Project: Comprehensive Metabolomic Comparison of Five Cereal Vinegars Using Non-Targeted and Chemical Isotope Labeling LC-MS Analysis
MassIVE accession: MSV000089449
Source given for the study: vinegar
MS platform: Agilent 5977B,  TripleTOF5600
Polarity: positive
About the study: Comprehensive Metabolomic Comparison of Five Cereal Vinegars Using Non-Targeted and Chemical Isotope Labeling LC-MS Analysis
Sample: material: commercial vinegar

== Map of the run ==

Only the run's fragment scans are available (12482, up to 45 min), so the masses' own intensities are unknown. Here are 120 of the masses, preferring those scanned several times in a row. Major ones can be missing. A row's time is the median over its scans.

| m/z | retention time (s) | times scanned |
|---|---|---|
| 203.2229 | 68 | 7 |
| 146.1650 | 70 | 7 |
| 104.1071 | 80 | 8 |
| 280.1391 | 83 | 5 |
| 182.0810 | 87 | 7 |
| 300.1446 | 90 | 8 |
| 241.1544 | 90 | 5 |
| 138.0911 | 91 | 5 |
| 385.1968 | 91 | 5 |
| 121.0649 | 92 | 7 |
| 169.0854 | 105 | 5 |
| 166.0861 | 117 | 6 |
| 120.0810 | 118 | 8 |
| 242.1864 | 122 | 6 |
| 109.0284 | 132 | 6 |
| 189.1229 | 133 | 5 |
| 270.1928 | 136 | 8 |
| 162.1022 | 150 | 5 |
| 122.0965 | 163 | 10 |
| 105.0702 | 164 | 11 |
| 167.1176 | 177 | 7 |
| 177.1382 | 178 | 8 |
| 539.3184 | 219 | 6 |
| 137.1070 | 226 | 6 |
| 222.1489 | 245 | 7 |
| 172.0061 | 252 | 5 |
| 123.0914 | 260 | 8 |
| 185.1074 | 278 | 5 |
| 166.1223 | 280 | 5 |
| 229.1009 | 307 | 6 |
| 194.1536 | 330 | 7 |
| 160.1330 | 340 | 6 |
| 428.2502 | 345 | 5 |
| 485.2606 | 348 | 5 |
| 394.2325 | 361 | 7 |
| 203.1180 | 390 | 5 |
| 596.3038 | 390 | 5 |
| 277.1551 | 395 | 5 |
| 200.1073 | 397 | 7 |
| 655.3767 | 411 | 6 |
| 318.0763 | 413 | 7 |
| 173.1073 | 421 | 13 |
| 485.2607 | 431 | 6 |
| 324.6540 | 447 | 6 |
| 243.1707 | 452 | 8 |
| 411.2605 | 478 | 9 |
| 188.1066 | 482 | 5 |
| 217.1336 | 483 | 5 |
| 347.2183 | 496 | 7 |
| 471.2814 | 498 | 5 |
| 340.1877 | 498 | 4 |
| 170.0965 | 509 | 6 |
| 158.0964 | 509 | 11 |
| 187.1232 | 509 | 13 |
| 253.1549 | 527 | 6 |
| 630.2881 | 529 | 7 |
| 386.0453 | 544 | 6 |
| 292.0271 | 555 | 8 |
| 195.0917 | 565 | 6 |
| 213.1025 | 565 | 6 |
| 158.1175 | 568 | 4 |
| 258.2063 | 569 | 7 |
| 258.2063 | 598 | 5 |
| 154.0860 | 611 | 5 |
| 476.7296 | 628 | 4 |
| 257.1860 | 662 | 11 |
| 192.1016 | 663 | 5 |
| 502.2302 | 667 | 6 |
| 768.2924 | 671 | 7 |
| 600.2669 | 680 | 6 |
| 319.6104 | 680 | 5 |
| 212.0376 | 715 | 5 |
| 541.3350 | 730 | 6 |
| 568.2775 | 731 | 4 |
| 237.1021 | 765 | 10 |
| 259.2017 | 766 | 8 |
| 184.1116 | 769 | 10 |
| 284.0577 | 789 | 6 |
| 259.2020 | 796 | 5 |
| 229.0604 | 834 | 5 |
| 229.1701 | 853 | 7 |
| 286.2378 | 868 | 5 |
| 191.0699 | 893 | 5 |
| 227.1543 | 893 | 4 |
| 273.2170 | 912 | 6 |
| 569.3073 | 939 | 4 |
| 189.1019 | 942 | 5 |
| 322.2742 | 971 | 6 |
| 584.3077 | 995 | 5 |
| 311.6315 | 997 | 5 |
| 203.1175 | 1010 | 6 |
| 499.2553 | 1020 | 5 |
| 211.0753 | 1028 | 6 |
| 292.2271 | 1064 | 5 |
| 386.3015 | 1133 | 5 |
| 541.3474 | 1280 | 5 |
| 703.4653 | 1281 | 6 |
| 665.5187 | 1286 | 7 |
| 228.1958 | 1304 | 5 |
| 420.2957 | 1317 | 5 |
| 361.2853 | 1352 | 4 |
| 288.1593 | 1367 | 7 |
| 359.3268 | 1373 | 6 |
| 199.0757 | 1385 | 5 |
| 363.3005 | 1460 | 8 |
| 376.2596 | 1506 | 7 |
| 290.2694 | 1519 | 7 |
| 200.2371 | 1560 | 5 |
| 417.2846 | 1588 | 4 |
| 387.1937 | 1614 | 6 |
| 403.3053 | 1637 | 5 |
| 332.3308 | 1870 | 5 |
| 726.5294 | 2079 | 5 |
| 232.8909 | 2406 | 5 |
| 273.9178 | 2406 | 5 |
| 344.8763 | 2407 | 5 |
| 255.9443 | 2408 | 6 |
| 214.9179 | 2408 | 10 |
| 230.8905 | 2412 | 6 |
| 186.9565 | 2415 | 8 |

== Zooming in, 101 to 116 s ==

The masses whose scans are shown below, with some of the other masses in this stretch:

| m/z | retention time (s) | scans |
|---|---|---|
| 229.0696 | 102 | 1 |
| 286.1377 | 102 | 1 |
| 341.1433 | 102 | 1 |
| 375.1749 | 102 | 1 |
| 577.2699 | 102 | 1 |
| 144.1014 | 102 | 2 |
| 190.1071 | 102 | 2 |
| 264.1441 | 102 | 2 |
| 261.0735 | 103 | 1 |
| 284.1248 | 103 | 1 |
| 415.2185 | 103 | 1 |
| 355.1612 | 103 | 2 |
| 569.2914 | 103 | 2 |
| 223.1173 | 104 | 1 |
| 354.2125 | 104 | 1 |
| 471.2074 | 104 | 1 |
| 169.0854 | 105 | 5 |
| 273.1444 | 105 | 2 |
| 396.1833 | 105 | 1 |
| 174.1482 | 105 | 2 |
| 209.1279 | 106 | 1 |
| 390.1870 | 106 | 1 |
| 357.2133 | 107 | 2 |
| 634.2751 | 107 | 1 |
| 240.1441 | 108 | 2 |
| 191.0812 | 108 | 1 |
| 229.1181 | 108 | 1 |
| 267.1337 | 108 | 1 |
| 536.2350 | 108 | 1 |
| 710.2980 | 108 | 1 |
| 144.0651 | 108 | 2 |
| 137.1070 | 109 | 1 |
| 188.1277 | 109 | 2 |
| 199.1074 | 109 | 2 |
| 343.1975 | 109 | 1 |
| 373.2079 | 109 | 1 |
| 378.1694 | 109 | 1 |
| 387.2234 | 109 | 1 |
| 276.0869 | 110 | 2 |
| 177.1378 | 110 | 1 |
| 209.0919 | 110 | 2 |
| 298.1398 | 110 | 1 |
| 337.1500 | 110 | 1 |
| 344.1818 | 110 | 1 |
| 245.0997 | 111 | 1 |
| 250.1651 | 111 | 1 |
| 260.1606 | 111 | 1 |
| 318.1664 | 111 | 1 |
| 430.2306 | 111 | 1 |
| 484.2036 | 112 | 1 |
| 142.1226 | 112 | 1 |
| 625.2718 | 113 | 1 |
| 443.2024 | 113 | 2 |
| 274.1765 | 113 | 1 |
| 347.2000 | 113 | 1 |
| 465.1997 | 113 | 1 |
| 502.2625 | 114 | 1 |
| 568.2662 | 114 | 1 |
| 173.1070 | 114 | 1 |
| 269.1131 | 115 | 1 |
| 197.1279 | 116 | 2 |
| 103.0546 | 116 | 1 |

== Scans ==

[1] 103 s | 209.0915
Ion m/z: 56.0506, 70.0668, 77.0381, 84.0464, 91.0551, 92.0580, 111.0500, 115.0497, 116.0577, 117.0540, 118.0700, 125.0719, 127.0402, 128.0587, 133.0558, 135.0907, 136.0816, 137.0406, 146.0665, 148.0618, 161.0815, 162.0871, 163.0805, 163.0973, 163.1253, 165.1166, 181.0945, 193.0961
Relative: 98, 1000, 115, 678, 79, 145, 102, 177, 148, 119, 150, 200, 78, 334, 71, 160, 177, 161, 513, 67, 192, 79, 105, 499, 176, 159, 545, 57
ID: Best ion formula, uncertain: C10H13N2O3+. Much of the strong signal is not assigned to this ion.

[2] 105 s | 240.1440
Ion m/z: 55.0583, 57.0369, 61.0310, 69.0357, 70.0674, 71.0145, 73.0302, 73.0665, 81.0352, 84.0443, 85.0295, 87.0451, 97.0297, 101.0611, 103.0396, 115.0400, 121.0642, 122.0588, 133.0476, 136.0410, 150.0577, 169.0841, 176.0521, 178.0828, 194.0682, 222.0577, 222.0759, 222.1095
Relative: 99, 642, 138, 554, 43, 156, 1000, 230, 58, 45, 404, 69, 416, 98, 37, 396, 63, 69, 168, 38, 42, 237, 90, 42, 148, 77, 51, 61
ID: Likely formula C9H18O6 ([M+NH4]+, ion C9H22NO6+). Much of the strong signal is not assigned to this ion.

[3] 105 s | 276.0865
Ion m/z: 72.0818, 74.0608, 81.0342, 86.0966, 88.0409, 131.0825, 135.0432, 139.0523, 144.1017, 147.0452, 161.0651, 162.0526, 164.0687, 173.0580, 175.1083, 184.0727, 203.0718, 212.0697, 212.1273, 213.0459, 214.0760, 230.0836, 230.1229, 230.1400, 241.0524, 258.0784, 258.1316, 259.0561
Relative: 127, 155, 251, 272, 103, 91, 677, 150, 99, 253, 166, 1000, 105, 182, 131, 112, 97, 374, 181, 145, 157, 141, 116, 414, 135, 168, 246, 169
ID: Neutral losses: C5H7NO3 to 147.0452. Fragments with one fitting formula: 81.0342 C5H5O+, 74.0608 C3H8NO+, 72.0818 C4H10N+. Formula: undetermined. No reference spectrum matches.

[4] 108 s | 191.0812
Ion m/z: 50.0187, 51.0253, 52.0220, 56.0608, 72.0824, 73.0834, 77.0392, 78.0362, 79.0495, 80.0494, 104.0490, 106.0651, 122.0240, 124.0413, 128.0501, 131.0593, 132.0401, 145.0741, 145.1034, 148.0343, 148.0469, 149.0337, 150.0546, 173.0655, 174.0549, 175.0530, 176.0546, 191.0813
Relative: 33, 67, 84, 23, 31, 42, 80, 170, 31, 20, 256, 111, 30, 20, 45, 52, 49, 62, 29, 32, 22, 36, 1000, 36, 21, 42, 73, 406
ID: The ion is C10H11N2O2+. May be an in-source fragment.
Fragment ions: m/z 77.0392 C6H5+; m/z 104.0490 C7H6N+ (C3H5NO2 lost); m/z 106.0651 C7H8N+ (C3H3NO2 lost); m/z 128.0501 C9H6N+ (CH5NO2 lost); m/z 150.0546 C8H8NO2+ (C2H3N lost); m/z 191.0813 C10H11N2O2+ precursor

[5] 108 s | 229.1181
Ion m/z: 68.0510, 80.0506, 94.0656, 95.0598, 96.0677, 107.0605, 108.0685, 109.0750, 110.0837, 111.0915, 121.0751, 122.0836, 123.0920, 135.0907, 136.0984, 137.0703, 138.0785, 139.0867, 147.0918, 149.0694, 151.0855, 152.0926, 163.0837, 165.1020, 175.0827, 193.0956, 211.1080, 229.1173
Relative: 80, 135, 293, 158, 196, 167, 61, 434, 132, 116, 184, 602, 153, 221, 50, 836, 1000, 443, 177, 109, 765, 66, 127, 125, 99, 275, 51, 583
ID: Likely formula C10H16N2O4 ([M+H]+, ion C10H17N2O4+).
Structure candidates for C10H16N2O4 [M+H]+, most likely first: 1-(5,6-dimethylpyrazin-2-yl)butane-1,2,3,4-tetrol, Cc1ncc(C(O)C(O)C(O)CO)nc1C: 0.20; other: 0.80
Fragment ions: m/z 80.0506 C5H6N+; m/z 94.0656 C6H8N+; m/z 95.0598 C5H7N2+; m/z 107.0605 C6H7N2+; m/z 111.0915 C6H11N2+; m/z 122.0836 C7H10N2+•; m/z 123.0920 C7H11N2+; m/z 137.0703 C7H9N2O+ (C3H8O3 lost); m/z 138.0785 C7H10N2O+•; m/z 139.0867 C7H11N2O+ (C3H6O3 lost); m/z 147.0918 C9H11N2+; m/z 152.0926 C5H14NO4+ (C5H3N lost); m/z 165.1020 C9H13N2O+ (CH2O2 + H2O lost); m/z 211.1080 C10H15N2O3+ (H2O lost); m/z 229.1173 C10H17N2O4+ precursor

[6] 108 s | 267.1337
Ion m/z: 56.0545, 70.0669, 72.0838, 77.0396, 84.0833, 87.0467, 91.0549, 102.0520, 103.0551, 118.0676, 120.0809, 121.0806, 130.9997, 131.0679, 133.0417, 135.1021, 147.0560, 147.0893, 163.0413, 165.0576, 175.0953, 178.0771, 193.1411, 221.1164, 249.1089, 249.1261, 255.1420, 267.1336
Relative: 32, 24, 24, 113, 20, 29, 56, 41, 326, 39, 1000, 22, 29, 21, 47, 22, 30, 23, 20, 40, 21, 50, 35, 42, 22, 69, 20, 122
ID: Likely formula C13H18N2O4 ([M+H]+, ion C13H19N2O4+).
Fragment ions: m/z 77.0396 C6H5+; m/z 91.0549 C7H7+; m/z 103.0551 C8H7+; m/z 120.0809 C8H10N+; m/z 267.1336 C13H19N2O4+ precursor

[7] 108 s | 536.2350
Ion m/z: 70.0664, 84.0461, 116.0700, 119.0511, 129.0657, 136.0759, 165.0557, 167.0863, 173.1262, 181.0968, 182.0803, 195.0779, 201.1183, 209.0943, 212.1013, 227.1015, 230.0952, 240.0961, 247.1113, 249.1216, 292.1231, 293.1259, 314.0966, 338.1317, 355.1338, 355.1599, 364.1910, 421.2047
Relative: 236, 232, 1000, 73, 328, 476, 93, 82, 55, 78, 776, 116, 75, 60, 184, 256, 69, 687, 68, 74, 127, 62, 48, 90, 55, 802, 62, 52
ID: Likely formula C24H33N5O9 ([M+H]+, ion C24H34N5O9+).
Fragment ions: m/z 70.0664 C4H8N+; m/z 116.0700 C5H10NO2+; m/z 129.0657 C5H9N2O2+; m/z 136.0759 C8H10NO+; m/z 165.0557 C9H9O3+; m/z 167.0863 C13H11+; m/z 181.0968 C9H13N2O2+; m/z 195.0779 C9H11N2O3+; m/z 292.1231 C18H16N2O2+•; m/z 314.0966 C7H16N5O9+; m/z 338.1317 C10H20N5O8+

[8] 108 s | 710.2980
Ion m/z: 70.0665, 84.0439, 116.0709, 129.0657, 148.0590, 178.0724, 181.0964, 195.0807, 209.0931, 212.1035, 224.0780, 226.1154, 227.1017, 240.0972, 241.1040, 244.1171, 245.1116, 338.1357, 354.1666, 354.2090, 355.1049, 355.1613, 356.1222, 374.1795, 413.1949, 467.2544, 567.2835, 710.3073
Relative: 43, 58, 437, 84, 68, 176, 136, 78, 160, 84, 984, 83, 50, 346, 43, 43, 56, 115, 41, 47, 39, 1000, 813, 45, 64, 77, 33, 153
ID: Fragments with one fitting formula: 129.0657 C5H9N2O2+, 116.0709 C5H10NO2+. Formula: undetermined. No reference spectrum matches.

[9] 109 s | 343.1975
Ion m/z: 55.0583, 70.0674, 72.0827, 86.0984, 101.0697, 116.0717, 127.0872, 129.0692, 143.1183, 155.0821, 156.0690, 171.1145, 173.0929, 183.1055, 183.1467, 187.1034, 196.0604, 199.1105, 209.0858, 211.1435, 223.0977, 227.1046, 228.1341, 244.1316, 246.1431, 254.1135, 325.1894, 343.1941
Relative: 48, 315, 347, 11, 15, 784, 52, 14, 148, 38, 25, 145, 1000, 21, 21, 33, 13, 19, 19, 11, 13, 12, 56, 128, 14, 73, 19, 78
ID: Likely formula C15H26N4O5 ([M+H]+, ion C15H27N4O5+).
Fragment ions: m/z 116.0717 C5H10NO2+; m/z 127.0872 C6H11N2O+; m/z 143.1183 C7H15N2O+; m/z 171.1145 C8H15N2O2+; m/z 173.0929 C7H13N2O3+; m/z 228.1341 C10H18N3O3+; m/z 254.1135 C11H16N3O4+ (C4H11NO lost)

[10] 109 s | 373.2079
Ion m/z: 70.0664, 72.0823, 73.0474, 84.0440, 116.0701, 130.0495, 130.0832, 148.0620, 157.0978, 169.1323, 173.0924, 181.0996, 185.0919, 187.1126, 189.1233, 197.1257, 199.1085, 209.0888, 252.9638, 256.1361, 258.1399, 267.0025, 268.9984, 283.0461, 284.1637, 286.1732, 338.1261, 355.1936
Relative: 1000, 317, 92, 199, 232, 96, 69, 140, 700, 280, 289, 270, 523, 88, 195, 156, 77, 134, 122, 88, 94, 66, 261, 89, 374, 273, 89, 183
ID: Likely formula C16H28N4O6 ([M+H]+, ion C16H29N4O6+). Class: Polypeptides.
Structure candidates for C16H28N4O6 [M+H]+, most likely first: CC(NC(=O)C(NC(=O)C1CCCN1C(=O)C(N)CO)C(C)C)C(=O)O (in silico): 0.19; other: 0.81
Fragment ions: m/z 70.0664 C4H8N+; m/z 84.0440 C4H6NO+; m/z 116.0701 C5H10NO2+; m/z 130.0495 C5H8NO3+; m/z 148.0620 C5H10NO4+; m/z 157.0978 C7H13N2O2+; m/z 173.0924 C7H13N2O3+; m/z 185.0919 C8H13N2O3+; m/z 187.1126 C13H15O+; m/z 189.1233 C8H17N2O3+; m/z 197.1257 C5H17N4O4+; m/z 199.1085 C9H15N2O3+; m/z 209.0888 C5H13N4O5+

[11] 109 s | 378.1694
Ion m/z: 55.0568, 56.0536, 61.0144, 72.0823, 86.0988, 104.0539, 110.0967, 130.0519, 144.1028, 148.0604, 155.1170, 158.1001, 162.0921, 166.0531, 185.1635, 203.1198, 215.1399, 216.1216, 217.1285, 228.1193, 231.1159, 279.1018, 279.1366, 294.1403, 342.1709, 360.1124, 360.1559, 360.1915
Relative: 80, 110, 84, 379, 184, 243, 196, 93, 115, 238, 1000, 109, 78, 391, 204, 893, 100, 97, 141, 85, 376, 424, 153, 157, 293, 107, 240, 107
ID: Likely formula C15H27N3O6S ([M+H]+, ion C15H28N3O6S+).
Structure candidates for C15H27N3O6S [M+H]+, most likely first: Val-Met-Glu, CSCCC(NC(=O)C(N)C(C)C)C(=O)NC(CCC(=O)O)C(=O)O: 0.10; Met-Val-Glu, CSCCC(N)C(=O)NC(C(=O)NC(CCC(=O)O)C(=O)O)C(C)C: 0.03; other: 0.87
Fragment ions: m/z 104.0539 C4H10NS+; m/z 110.0967 C7H12N+; m/z 144.1028 C7H14NO2+; m/z 148.0604 C5H10NO4+; m/z 158.1001 C8H16NS+; m/z 162.0921 C10H12NO+; m/z 166.0531 C5H12NO3S+; m/z 203.1198 C12H15N2O+; m/z 215.1399 C10H19N2O3+; m/z 228.1193 C6H18N3O6+; m/z 231.1159 C10H19N2O2S+; m/z 279.1018 C10H19N2O5S+ (C5H9NO lost)

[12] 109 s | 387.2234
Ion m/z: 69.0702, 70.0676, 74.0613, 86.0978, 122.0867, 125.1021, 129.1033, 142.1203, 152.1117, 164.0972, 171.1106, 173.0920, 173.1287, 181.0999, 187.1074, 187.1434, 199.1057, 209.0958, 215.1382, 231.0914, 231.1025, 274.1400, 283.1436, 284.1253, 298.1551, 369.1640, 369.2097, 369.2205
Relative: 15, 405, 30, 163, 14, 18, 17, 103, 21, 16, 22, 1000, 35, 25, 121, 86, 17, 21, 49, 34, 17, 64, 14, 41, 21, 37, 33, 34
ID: Likely formula C17H30N4O6 ([M+H]+, ion C17H31N4O6+).
Fragment ions: m/z 86.0978 C5H12N+; m/z 173.0920 C7H13N2O3+; m/z 187.1074 C8H15N2O3+; m/z 187.1434 C9H19N2O2+; m/z 215.1382 C10H19N2O3+; m/z 274.1400 C11H20N3O5+; m/z 284.1253 C12H18N3O5+

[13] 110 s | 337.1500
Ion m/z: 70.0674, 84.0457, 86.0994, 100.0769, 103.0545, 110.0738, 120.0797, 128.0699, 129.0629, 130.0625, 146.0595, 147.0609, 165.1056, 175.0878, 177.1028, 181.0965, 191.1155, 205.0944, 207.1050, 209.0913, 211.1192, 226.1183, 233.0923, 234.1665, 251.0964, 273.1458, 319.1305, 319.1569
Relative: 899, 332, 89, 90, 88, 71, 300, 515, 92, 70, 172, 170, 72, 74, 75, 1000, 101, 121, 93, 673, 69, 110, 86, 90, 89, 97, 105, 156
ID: Likely formula C15H20N4O5 ([M+H]+, ion C15H21N4O5+).
Fragment ions: m/z 84.0457 C4H6NO+; m/z 100.0769 C5H10NO+; m/z 103.0545 C8H7+; m/z 175.0878 C10H11N2O+; m/z 177.1028 C10H13N2O+; m/z 181.0965 C9H13N2O2+; m/z 205.0944 C6H13N4O4+; m/z 209.0913 C10H13N2O3+; m/z 211.1192 C9H15N4O2+; m/z 226.1183 C10H16N3O3+; m/z 233.0923 C12H13N2O3+

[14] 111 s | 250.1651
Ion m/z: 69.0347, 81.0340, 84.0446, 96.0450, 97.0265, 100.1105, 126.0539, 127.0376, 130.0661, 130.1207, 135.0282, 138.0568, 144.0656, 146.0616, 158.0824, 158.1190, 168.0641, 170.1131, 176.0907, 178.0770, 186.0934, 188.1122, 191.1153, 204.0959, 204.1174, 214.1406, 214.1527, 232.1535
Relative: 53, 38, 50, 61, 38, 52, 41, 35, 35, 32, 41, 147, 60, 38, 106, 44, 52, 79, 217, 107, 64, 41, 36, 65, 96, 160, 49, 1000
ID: Likely formula C11H23NO5 ([M+H]+, ion C11H24NO5+).
Structure candidates for C11H23NO5 [M+H]+, most likely first: 1-butyl-2,6-bis(hydroxymethyl)piperidine-3,4,5-triol, CCCCN1C(CO)C(O)C(O)C(O)C1CO: 0.18; 3,4,5,6-tetrahydroxy-2-(pentylamino)hexanal, CCCCCNC(C=O)C(O)C(O)C(O)CO: 0.04; other: 0.78
Fragment ions: m/z 69.0347 C4H5O+; m/z 84.0446 C4H6NO+; m/z 96.0450 C5H6NO+; m/z 135.0282 C4H7O5+; m/z 158.1190 C8H16NO2+ (C3H8O3 lost); m/z 232.1535 C11H22NO4+ (H2O lost)

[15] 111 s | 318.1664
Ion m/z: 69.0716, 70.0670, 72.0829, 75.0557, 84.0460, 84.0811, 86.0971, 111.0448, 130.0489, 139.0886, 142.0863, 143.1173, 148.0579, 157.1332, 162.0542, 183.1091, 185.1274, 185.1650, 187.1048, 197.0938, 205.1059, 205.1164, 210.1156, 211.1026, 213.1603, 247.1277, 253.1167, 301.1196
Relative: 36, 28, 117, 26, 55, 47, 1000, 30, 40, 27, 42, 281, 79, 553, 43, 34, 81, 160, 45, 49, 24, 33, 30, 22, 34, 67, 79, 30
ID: Likely formula C13H23N3O6 ([M+H]+, ion C13H24N3O6+).
Fragment ions: m/z 84.0811 C5H10N+; m/z 86.0971 C5H12N+; m/z 142.0863 C7H12NO2+; m/z 143.1173 C7H15N2O+; m/z 157.1332 C8H17N2O+; m/z 185.1650 C10H21N2O+; m/z 197.0938 C9H13N2O3+

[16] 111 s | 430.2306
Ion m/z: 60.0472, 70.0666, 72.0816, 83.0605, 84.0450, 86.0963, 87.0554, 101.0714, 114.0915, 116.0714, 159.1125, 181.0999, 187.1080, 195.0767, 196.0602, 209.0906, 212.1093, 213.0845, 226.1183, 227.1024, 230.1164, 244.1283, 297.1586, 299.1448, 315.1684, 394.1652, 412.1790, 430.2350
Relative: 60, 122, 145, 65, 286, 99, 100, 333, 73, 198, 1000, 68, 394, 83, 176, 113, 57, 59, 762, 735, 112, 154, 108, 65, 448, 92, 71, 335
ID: Likely formula C18H31N5O7 ([M+H]+, ion C18H32N5O7+). Class: Carboxylic acids and derivatives.
Fragment ions: m/z 72.0816 C4H10N+; m/z 83.0605 C4H7N2+; m/z 84.0450 C4H6NO+; m/z 86.0963 C5H12N+; m/z 87.0554 C3H7N2O+; m/z 101.0714 C4H9N2O+; m/z 114.0915 C6H12NO+; m/z 116.0714 C5H10NO2+; m/z 159.1125 C7H15N2O2+; m/z 187.1080 C8H15N2O3+; m/z 195.0767 C9H11N2O3+; m/z 196.0602 C9H10NO4+; m/z 213.0845 C4H13N4O6+; m/z 226.1183 C10H16N3O3+; m/z 227.1024 C10H15N2O4+; m/z 244.1283 C10H18N3O4+; m/z 315.1684 C13H23N4O5+; m/z 430.2350 C18H32N5O7+ precursor

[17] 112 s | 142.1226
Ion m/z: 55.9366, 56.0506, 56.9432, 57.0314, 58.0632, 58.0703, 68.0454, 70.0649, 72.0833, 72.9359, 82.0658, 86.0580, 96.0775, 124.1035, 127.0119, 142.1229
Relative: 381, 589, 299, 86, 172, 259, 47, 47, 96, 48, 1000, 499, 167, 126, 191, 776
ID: Likely formula C8H15NO ([M+H]+, ion C8H16NO+).

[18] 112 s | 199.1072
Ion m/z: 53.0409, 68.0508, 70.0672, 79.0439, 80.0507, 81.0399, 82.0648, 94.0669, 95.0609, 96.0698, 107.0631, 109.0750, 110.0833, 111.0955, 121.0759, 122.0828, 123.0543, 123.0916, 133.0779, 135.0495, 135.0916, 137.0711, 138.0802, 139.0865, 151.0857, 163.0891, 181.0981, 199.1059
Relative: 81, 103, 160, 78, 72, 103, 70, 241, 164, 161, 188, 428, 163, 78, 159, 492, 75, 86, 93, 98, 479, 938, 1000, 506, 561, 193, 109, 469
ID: Likely formula C9H14N2O3 ([M+H]+, ion C9H15N2O3+).
Fragment ions: m/z 68.0508 C4H6N+; m/z 80.0507 C5H6N+; m/z 82.0648 C5H8N+; m/z 95.0609 C5H7N2+; m/z 121.0759 C7H9N2+ (C2H6O3 lost); m/z 123.0916 C7H11N2+ (C2H4O3 lost); m/z 135.0916 C8H11N2+ (CH2O2 + H2O lost); m/z 137.0711 C7H9N2O+ (C2H6O2 lost); m/z 138.0802 C7H10N2O+•; m/z 139.0865 C7H11N2O+ (C2H4O2 lost); m/z 181.0981 C9H13N2O2+ (H2O lost); m/z 199.1059 C9H15N2O3+ precursor

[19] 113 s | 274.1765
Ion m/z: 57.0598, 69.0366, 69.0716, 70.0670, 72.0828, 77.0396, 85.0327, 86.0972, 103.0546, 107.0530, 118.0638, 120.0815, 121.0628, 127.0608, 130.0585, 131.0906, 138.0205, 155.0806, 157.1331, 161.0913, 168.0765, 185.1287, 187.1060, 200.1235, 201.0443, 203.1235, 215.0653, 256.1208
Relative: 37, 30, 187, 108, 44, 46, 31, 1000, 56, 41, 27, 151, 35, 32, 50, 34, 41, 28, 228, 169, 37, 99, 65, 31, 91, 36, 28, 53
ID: Likely formula C12H23N3O4 ([M+H]+, ion C12H24N3O4+). A better scan would help confirm this.
Structure candidates for C12H23N3O4 [M+H]+, most likely first: Ile-Ala-Ala, CCC(C)C(N)C(=O)NC(C)C(=O)NC(C)C(=O)O: 0.09; Leu-Ala-Ala, CC(C)CC(N)C(=O)NC(C)C(=O)NC(C)C(=O)O: 0.05; Ala-Ile-Ala, CCC(C)C(NC(=O)C(C)N)C(=O)NC(C)C(=O)O: 0.04; other: 0.82
Fragment ions: m/z 77.0396 C6H5+; m/z 86.0972 C5H12N+; m/z 103.0546 C8H7+; m/z 120.0815 C8H10N+; m/z 157.1331 C8H17N2O+; m/z 185.1287 C9H17N2O2+ (C3H7NO2 lost)

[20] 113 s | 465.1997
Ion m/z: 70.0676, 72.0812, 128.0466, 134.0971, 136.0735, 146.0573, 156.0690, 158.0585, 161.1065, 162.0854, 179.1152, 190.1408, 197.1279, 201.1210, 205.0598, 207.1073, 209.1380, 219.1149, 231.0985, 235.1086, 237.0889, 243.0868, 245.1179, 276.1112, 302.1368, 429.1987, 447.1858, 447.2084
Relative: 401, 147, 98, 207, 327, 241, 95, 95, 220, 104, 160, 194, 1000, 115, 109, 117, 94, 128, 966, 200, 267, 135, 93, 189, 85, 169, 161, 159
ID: Fragments with one fitting formula: 134.0971 C9H12N+, 72.0812 C4H10N+. Formula: undetermined. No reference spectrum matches.

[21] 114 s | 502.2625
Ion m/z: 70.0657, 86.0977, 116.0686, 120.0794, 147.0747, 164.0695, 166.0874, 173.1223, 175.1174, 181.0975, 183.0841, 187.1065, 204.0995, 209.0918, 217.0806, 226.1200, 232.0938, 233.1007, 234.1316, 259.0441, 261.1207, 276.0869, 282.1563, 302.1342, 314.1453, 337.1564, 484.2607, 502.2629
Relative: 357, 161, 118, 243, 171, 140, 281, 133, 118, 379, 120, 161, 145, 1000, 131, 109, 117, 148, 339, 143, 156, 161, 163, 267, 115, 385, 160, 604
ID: Fragments with one fitting formula: 86.0977 C5H12N+, 70.0657 C4H8N+. Commonly read as 86.0977 (leucine or isoleucine immonium), 70.0657 (proline immonium), though other structures fit. Formula: undetermined. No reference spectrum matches.

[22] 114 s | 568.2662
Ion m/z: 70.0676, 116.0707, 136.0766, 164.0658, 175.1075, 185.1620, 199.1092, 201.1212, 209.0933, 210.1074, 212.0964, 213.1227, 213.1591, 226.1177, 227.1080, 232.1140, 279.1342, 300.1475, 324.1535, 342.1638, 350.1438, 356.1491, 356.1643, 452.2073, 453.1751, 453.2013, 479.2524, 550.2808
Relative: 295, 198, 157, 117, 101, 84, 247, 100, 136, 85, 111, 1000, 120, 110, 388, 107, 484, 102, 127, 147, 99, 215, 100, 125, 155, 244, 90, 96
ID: Fragments with one fitting formula: 136.0766 C8H10NO+, 116.0707 C5H10NO2+. Commonly read as 136.0766 (tyrosine immonium), though other structures fit. Formula: undetermined. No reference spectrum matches.

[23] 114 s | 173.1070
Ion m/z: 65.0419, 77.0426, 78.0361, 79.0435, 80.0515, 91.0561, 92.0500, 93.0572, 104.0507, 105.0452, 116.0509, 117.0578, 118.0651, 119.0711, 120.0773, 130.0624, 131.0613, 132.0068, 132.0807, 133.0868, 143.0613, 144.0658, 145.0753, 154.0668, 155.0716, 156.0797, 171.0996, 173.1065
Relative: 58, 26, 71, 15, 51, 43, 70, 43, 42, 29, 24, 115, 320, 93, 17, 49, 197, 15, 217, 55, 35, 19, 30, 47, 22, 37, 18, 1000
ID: The ion is C11H13N2+.
Fragment ions: m/z 92.0500 C6H6N+ (C5H7N lost); m/z 93.0572 C6H7N+•; m/z 104.0507 C7H6N+ (C4H7N lost); m/z 105.0452 C6H5N2+ (C5H8 lost); m/z 116.0509 C8H6N+ (C3H7N lost); m/z 117.0578 C8H7N+•; m/z 118.0651 C8H8N+ (C3H5N lost); m/z 131.0613 C8H7N2+ (C3H6 lost); m/z 132.0807 C9H10N+ (C2H3N lost); m/z 143.0613 C9H7N2+ (C2H6 lost); m/z 145.0753 C9H9N2+ (C2H4 lost)

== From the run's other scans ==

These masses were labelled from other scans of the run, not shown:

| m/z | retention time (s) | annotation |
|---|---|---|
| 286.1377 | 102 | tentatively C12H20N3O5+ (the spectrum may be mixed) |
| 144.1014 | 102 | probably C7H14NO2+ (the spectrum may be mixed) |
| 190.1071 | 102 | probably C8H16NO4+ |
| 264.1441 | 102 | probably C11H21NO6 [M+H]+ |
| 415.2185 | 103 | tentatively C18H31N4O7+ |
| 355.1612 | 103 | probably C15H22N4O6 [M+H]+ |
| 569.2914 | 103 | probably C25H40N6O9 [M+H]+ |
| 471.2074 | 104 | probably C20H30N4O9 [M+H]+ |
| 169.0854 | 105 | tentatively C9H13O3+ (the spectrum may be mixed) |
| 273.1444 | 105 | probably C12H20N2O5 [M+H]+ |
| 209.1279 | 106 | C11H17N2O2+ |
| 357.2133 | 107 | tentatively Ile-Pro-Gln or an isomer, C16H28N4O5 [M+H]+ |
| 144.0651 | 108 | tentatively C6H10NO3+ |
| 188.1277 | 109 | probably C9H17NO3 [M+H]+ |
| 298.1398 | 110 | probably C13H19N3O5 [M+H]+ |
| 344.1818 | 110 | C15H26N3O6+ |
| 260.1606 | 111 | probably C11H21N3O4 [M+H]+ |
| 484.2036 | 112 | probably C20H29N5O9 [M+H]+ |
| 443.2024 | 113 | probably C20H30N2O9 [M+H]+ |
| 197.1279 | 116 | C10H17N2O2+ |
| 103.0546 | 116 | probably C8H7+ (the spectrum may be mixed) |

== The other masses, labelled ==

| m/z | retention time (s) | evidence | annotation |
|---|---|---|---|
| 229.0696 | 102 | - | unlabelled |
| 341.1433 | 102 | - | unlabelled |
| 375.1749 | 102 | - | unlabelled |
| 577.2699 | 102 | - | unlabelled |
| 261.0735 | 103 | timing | probably [M+K]+ of the molecule that gives 240.1441 (C9H18O6) |
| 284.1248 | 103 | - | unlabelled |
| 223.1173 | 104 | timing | probably [M+H]+ of the molecule that gives 240.1441 (C9H18O6) |
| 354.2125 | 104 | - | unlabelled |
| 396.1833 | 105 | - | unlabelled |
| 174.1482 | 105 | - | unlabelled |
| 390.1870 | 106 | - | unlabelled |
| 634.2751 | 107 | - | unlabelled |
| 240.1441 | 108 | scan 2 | probably C9H18O6 [M+NH4]+ (the spectrum may be mixed) |
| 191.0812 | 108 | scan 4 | C10H11N2O2+ |
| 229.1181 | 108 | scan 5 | probably C10H16N2O4 [M+H]+ |
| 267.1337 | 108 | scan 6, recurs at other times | probably C13H18N2O4 [M+H]+ (perhaps background, or a peak's tail) |
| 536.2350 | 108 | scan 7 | probably C24H33N5O9 [M+H]+ |
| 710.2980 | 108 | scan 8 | unlabelled |
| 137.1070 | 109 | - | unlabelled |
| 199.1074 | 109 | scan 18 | probably C9H14N2O3 [M+H]+ |
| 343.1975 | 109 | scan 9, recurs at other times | probably C15H26N4O5 [M+H]+ (perhaps background, or a peak's tail) |
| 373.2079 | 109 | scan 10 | probably C16H28N4O6 [M+H]+ |
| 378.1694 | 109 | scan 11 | probably C15H27N3O6S [M+H]+ |
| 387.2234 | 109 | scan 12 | probably C17H30N4O6 [M+H]+ |
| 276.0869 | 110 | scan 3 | unlabelled |
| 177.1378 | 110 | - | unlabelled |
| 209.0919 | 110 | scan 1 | tentatively C10H13N2O3+ (the spectrum may be mixed) |
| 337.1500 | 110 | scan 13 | probably C15H20N4O5 [M+H]+ |
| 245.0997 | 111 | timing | probably [M+Na]+ of the molecule that gives 240.1441 (C9H18O6) |
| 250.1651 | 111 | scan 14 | probably C11H23NO5 [M+H]+ |
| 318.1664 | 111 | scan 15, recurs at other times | probably C13H23N3O6 [M+H]+ (perhaps background, or a peak's tail) |
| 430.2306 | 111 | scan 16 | probably C18H31N5O7 [M+H]+ |
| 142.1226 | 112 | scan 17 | probably C8H15NO [M+H]+ |
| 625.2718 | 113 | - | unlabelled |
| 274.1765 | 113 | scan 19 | probably C12H23N3O4 [M+H]+ |
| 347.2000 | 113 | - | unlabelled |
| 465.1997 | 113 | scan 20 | unlabelled |
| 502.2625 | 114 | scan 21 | unlabelled |
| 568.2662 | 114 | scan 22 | unlabelled |
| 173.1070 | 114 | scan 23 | C11H13N2+ |
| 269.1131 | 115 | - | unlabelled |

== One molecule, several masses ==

- At 108 s, 4 masses probably come from one molecule, C9H18O6: 240.1441 [M+NH4]+, 223.1173 [M+H]+, 245.0997 [M+Na]+ and 261.0735 [M+K]+.